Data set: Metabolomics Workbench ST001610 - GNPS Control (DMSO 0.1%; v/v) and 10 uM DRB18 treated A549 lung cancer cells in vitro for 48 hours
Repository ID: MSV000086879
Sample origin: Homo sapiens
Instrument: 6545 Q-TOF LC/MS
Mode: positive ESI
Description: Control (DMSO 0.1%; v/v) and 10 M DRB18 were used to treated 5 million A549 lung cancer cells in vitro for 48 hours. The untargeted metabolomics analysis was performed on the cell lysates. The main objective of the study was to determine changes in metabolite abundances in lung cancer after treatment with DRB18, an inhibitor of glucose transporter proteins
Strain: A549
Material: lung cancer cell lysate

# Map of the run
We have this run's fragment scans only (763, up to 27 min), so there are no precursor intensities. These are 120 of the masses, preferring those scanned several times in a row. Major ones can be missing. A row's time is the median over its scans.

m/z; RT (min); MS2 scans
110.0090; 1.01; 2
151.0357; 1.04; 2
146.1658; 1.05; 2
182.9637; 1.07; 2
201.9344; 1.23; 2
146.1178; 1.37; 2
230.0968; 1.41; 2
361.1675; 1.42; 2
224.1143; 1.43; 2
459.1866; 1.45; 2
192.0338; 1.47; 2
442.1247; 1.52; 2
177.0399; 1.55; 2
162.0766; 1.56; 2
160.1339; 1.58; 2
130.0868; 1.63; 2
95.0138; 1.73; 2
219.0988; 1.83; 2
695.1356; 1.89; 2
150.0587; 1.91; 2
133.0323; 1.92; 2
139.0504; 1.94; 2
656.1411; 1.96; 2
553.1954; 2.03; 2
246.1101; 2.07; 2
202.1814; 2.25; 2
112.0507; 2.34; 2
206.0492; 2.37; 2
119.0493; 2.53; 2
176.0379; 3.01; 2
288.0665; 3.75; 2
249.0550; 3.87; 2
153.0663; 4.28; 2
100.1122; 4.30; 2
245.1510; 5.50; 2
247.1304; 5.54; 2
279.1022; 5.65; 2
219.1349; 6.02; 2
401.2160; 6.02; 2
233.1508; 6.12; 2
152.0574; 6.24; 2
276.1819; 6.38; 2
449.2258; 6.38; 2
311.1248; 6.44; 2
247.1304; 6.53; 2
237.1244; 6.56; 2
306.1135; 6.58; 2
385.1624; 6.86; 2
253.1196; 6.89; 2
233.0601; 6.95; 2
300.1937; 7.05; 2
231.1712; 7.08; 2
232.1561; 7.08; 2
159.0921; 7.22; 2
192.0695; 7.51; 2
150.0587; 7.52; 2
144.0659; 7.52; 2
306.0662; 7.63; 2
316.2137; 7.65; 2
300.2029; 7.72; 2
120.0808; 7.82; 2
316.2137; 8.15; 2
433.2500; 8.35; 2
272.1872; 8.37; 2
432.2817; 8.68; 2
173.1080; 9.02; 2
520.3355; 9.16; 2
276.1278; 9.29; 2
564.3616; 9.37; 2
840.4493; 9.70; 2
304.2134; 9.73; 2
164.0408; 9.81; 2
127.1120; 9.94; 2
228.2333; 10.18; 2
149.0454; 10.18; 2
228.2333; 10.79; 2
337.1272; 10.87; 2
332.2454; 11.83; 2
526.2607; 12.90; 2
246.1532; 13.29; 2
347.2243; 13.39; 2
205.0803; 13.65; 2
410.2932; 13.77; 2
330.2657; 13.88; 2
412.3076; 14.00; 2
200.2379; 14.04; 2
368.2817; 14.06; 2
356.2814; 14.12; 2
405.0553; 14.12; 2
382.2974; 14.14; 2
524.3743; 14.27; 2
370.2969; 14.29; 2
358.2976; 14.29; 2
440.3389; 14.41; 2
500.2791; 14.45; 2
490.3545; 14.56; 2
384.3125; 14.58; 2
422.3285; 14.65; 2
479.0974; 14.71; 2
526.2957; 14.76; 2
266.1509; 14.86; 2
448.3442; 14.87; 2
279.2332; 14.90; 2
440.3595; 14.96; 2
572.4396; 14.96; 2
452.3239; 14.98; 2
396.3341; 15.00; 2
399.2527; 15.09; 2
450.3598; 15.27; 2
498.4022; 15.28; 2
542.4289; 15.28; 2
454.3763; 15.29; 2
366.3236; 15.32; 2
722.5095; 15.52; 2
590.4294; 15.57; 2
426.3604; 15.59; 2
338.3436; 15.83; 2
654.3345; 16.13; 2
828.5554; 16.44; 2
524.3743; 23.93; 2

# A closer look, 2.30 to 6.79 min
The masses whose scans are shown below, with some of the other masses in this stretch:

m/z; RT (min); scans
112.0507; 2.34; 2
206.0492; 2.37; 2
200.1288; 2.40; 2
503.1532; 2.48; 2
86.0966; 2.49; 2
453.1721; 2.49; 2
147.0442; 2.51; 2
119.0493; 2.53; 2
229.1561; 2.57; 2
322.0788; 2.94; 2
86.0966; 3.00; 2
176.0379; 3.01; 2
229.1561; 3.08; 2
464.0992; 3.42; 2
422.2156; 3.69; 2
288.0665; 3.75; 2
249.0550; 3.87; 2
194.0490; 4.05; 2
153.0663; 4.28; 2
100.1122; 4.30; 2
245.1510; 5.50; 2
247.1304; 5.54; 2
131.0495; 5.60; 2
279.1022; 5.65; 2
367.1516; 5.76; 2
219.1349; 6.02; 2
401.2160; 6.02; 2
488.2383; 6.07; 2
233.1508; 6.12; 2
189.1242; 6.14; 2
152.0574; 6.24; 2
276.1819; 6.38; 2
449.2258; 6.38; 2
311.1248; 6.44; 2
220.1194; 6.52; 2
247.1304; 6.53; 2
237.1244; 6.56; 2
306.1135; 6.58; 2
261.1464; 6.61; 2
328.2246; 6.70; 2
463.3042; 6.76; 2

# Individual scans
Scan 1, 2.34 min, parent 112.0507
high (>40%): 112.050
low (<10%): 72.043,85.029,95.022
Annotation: Tentative composition C4H6N3O+. A better scan would help confirm this.

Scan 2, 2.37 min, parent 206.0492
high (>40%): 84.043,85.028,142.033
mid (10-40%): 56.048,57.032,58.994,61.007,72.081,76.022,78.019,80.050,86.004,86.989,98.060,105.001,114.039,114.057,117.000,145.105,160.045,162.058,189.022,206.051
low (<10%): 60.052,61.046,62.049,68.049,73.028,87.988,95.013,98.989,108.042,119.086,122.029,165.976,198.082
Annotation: Ion C7H12NO4S+, likely [M+H]+ of C7H11NO4S; structure open.
Candidates for C7H11NO4S [M+H]+, with the chance of each: 4-[[(1R)-1-carboxy-2-sulfanylethyl]amino]but-2-enoic acid, O=C(O)C=CCNC(CS)C(=O)O: 17%; O=C(O)CCC1NC(C(=O)O)CS1 (in silico): 13%; 4-[(2R)-2-amino-2-carboxyethyl]sulfanylbut-2-enoic acid, NC(CSCC=CC(=O)O)C(=O)O: 4%; other: 66%
Peak assignments: 189.022: C7H9O4S+ loss of NH3; 162.058: C6H12NO2S+ loss of CO2; 142.033: C6H8NOS+ loss of CH2O2 + H2O; 117.000: C4H5O2S+ loss of C3H7NO2; 105.001: C3H5O2S+ loss of C4H7NO2; 98.060: C5H8NO+ loss of C2H4O3S; 95.013: C5H3O2+; 85.028: C4H5O2+ loss of C3H7NO2S; 80.050: C5H6N+ loss of C2H6O4S; 78.019: CH4NO3+ loss of C6H8OS; 76.022: C2H6NS+ loss of C5H6O4; 73.028: C3H5O2+ loss of C4H7NO2S; 72.081: C4H10N+ loss of C3H2O4S; 68.049: C4H6N+ loss of C3H6O4S; 58.994: C2H3S+ loss of C5H9NO4

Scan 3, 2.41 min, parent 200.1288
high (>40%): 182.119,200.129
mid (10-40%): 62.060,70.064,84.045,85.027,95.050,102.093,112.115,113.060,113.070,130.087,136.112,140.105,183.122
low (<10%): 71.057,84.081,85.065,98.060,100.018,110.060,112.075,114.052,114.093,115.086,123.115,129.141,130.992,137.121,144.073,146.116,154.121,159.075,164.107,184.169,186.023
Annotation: Composition C10H18NO3+; not identified further.

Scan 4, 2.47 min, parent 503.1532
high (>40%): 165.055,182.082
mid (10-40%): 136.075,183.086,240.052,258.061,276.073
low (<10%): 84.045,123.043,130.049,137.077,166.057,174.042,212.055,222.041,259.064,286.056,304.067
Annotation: Tentative composition C20H27N2O13+.
Candidates for C20H26N2O13 [M+H]+, with the chance of each: O=C(O)CCC(NC(=O)C(O)C(O)C(O)C(O)C(=O)O)C(=O)NC(Cc1ccc(O)cc1)C(=O)O (in silico): 13%; other: 87%
Peak assignments: 304.067: C11H14NO9+ loss of C9H13NO4; 286.056: C11H12NO8+; 276.073: C13H12N2O5+•; 258.061: C10H12NO7+; 240.052: C13H8N2O3+•; 212.055: C9H10NO5+; 182.082: C9H12NO3+; 165.055: C9H9O3+; 136.075: C8H10NO+; 84.045: C4H6NO+

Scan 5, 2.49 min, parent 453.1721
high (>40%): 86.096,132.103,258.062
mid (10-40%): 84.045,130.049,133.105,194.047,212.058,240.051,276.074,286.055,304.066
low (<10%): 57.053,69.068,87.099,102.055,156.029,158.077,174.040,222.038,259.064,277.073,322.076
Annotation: Tentative composition C17H29N2O12+.
Peak assignments: 304.066: C11H14NO9+ loss of C6H15NO3; 258.062: C10H12NO7+ loss of C7H17NO5; 240.051: C10H10NO6+; 212.058: C12H8N2O2+•; 174.040: C6H8NO5+; 156.029: C6H6NO4+; 132.103: C6H14NO2+; 130.049: C5H8NO3+; 102.055: C4H8NO2+; 86.096: C5H12N+; 84.045: C4H6NO+

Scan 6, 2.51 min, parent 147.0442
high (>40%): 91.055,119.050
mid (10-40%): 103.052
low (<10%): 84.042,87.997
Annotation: Composition C9H7O2+; not identified further. A better scan would help confirm this.
Peak assignments: 119.050: C8H7O+ loss of CO; 91.055: C7H7+ loss of C2O2

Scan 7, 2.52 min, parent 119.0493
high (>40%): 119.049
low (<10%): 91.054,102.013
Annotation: Ion C8H7O+, likely [M+H]+ of C8H6O; structure open. A better scan would help confirm this.
Peak assignments: 119.049: C8H7O+ precursor; 91.054: C7H7+ loss of CO

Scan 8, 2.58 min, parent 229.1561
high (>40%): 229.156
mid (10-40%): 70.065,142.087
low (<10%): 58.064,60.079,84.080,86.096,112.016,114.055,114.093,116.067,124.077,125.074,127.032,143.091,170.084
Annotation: Fragments with one fitting formula: 142.087 C7H12NO2+, 114.055 C5H8NO2+, 86.096 C5H12N+, 70.065 C4H8N+. Often a marker: 70.065 (proline immonium); isomers are possible. Tentative formulas, best first: C11H21N2O3+, score 0.48. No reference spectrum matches.

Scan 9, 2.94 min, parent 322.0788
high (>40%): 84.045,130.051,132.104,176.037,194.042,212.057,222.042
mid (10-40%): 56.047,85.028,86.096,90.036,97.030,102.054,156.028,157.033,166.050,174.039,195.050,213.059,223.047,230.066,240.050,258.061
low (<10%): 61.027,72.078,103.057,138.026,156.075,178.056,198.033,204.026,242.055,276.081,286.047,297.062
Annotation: Ion C11H16NO10+, likely [M+H]+ of C11H15NO10; structure open.

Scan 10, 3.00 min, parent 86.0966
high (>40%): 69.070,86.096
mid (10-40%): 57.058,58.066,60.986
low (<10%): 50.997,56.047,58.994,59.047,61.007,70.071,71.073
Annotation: Ion C5H12N+, likely [M+H]+ of C5H11N; structure open. A better scan would help confirm this.
Candidates for C5H11N [M+H]+, with the chance of each: pentan-2-imine, CCCC(C)=N: 18%; other: 82%
Peak assignments: 86.096: C5H12N+ precursor; 69.070: C5H9+ loss of NH3; 58.066: C3H8N+ loss of C2H4

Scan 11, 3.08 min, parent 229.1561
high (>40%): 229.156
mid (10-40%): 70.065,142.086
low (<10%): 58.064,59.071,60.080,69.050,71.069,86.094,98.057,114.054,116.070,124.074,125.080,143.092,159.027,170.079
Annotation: Tentative composition C11H21N2O3+. This spectrum alone may not be enough to confirm it.
Candidates for C11H20N2O3 [M]+, with the chance of each: Tmap, CC(C(=O)N1CCCC1C(=O)[O-])[N+](C)(C)C: 49%; other: 51%
Peak assignments: 229.156: C11H21N2O3+ precursor; 142.086: C7H12NO2+ loss of C4H9NO; 116.070: C5H10NO2+ loss of C6H11NO; 114.054: C5H8NO2+ loss of C6H13NO; 70.065: C4H8N+ loss of C7H13NO3; 60.080: C3H10N+ loss of C8H11NO3

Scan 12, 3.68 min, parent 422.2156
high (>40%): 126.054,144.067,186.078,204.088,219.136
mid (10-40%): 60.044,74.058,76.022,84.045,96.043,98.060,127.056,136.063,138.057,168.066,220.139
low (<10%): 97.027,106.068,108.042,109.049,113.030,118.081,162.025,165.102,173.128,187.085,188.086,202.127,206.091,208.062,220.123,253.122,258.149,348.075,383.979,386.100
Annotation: Fragments with one fitting formula: 168.066 C8H10NO3+, 98.060 C5H8NO+, 84.045 C4H6NO+, 60.044 C2H6NO+. Often a marker: 84.045 (glutamate or glutamine fragment); isomers are possible. Formula: undetermined. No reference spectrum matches.

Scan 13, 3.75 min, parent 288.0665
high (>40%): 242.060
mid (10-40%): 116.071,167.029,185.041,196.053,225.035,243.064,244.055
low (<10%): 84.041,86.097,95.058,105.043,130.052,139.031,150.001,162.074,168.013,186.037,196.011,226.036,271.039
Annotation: Ion C10H14N3O5S+, likely [M+H]+ of C10H13N3O5S; structure open. Likely class: Carboxylic acids and derivatives. A better scan would help confirm this.
Peak assignments: 271.039: C10H11N2O5S+ loss of NH3; 242.060: C9H12N3O3S+ loss of CH2O2; 196.053: C8H10N3OS+ loss of C2H4O4; 150.001: C7H4NOS+ loss of C3H10N2O4; 116.071: C5H10NO2+ loss of C5H4N2O3S

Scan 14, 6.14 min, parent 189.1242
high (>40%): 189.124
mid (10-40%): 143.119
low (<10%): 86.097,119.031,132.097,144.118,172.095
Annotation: Composition C8H17N2O3+; not identified further. A better scan would help confirm this.

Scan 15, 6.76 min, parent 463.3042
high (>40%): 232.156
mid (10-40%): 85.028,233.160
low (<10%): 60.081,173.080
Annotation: Composition C22H43N2O8+; not identified further.
Peak assignments: 232.156: C14H20N2O+•; 173.080: C8H13O4+; 85.028: C4H5O2+

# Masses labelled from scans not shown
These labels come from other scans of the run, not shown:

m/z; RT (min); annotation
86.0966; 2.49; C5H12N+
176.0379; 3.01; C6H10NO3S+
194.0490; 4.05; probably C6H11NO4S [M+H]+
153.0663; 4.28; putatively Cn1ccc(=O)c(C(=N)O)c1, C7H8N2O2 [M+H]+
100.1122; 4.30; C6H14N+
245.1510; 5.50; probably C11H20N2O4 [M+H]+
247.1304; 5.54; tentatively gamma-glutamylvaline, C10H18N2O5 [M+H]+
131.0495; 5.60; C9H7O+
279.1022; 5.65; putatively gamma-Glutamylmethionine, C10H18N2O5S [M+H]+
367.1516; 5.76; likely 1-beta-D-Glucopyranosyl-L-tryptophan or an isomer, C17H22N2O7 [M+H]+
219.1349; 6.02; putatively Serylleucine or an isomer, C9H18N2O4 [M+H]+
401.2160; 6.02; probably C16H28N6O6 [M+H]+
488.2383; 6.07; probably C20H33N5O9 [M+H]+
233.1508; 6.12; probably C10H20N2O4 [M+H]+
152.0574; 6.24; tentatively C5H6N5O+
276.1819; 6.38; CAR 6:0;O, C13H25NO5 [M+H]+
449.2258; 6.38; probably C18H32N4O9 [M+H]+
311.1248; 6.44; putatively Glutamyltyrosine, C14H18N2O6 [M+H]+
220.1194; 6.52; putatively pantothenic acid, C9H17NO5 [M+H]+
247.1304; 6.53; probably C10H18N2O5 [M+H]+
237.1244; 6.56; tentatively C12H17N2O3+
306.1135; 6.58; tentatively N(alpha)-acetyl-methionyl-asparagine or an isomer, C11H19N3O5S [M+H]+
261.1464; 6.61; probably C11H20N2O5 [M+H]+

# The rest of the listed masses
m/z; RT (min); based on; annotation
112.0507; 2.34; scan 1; tentatively C4H6N3O+
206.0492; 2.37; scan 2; probably C7H11NO4S [M+H]+
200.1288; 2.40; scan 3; probably C10H18NO3+
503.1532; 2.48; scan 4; tentatively C20H27N2O13+
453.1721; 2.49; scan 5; tentatively C17H29N2O12+
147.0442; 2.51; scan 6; probably C9H7O2+
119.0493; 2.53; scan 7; probably C8H6O [M+H]+
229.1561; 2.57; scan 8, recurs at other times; unlabelled (perhaps background, or a peak's tail)
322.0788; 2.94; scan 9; probably C11H15NO10 [M+H]+
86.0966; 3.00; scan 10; probably C5H11N [M+H]+
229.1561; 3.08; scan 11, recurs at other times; tentatively C11H21N2O3+ (perhaps background, or a peak's tail)
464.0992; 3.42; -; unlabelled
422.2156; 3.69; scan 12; unlabelled
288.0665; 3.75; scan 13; probably C10H13N3O5S [M+H]+
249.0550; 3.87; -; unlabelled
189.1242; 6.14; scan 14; probably C8H17N2O3+
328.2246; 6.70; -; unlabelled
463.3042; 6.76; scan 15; C22H43N2O8+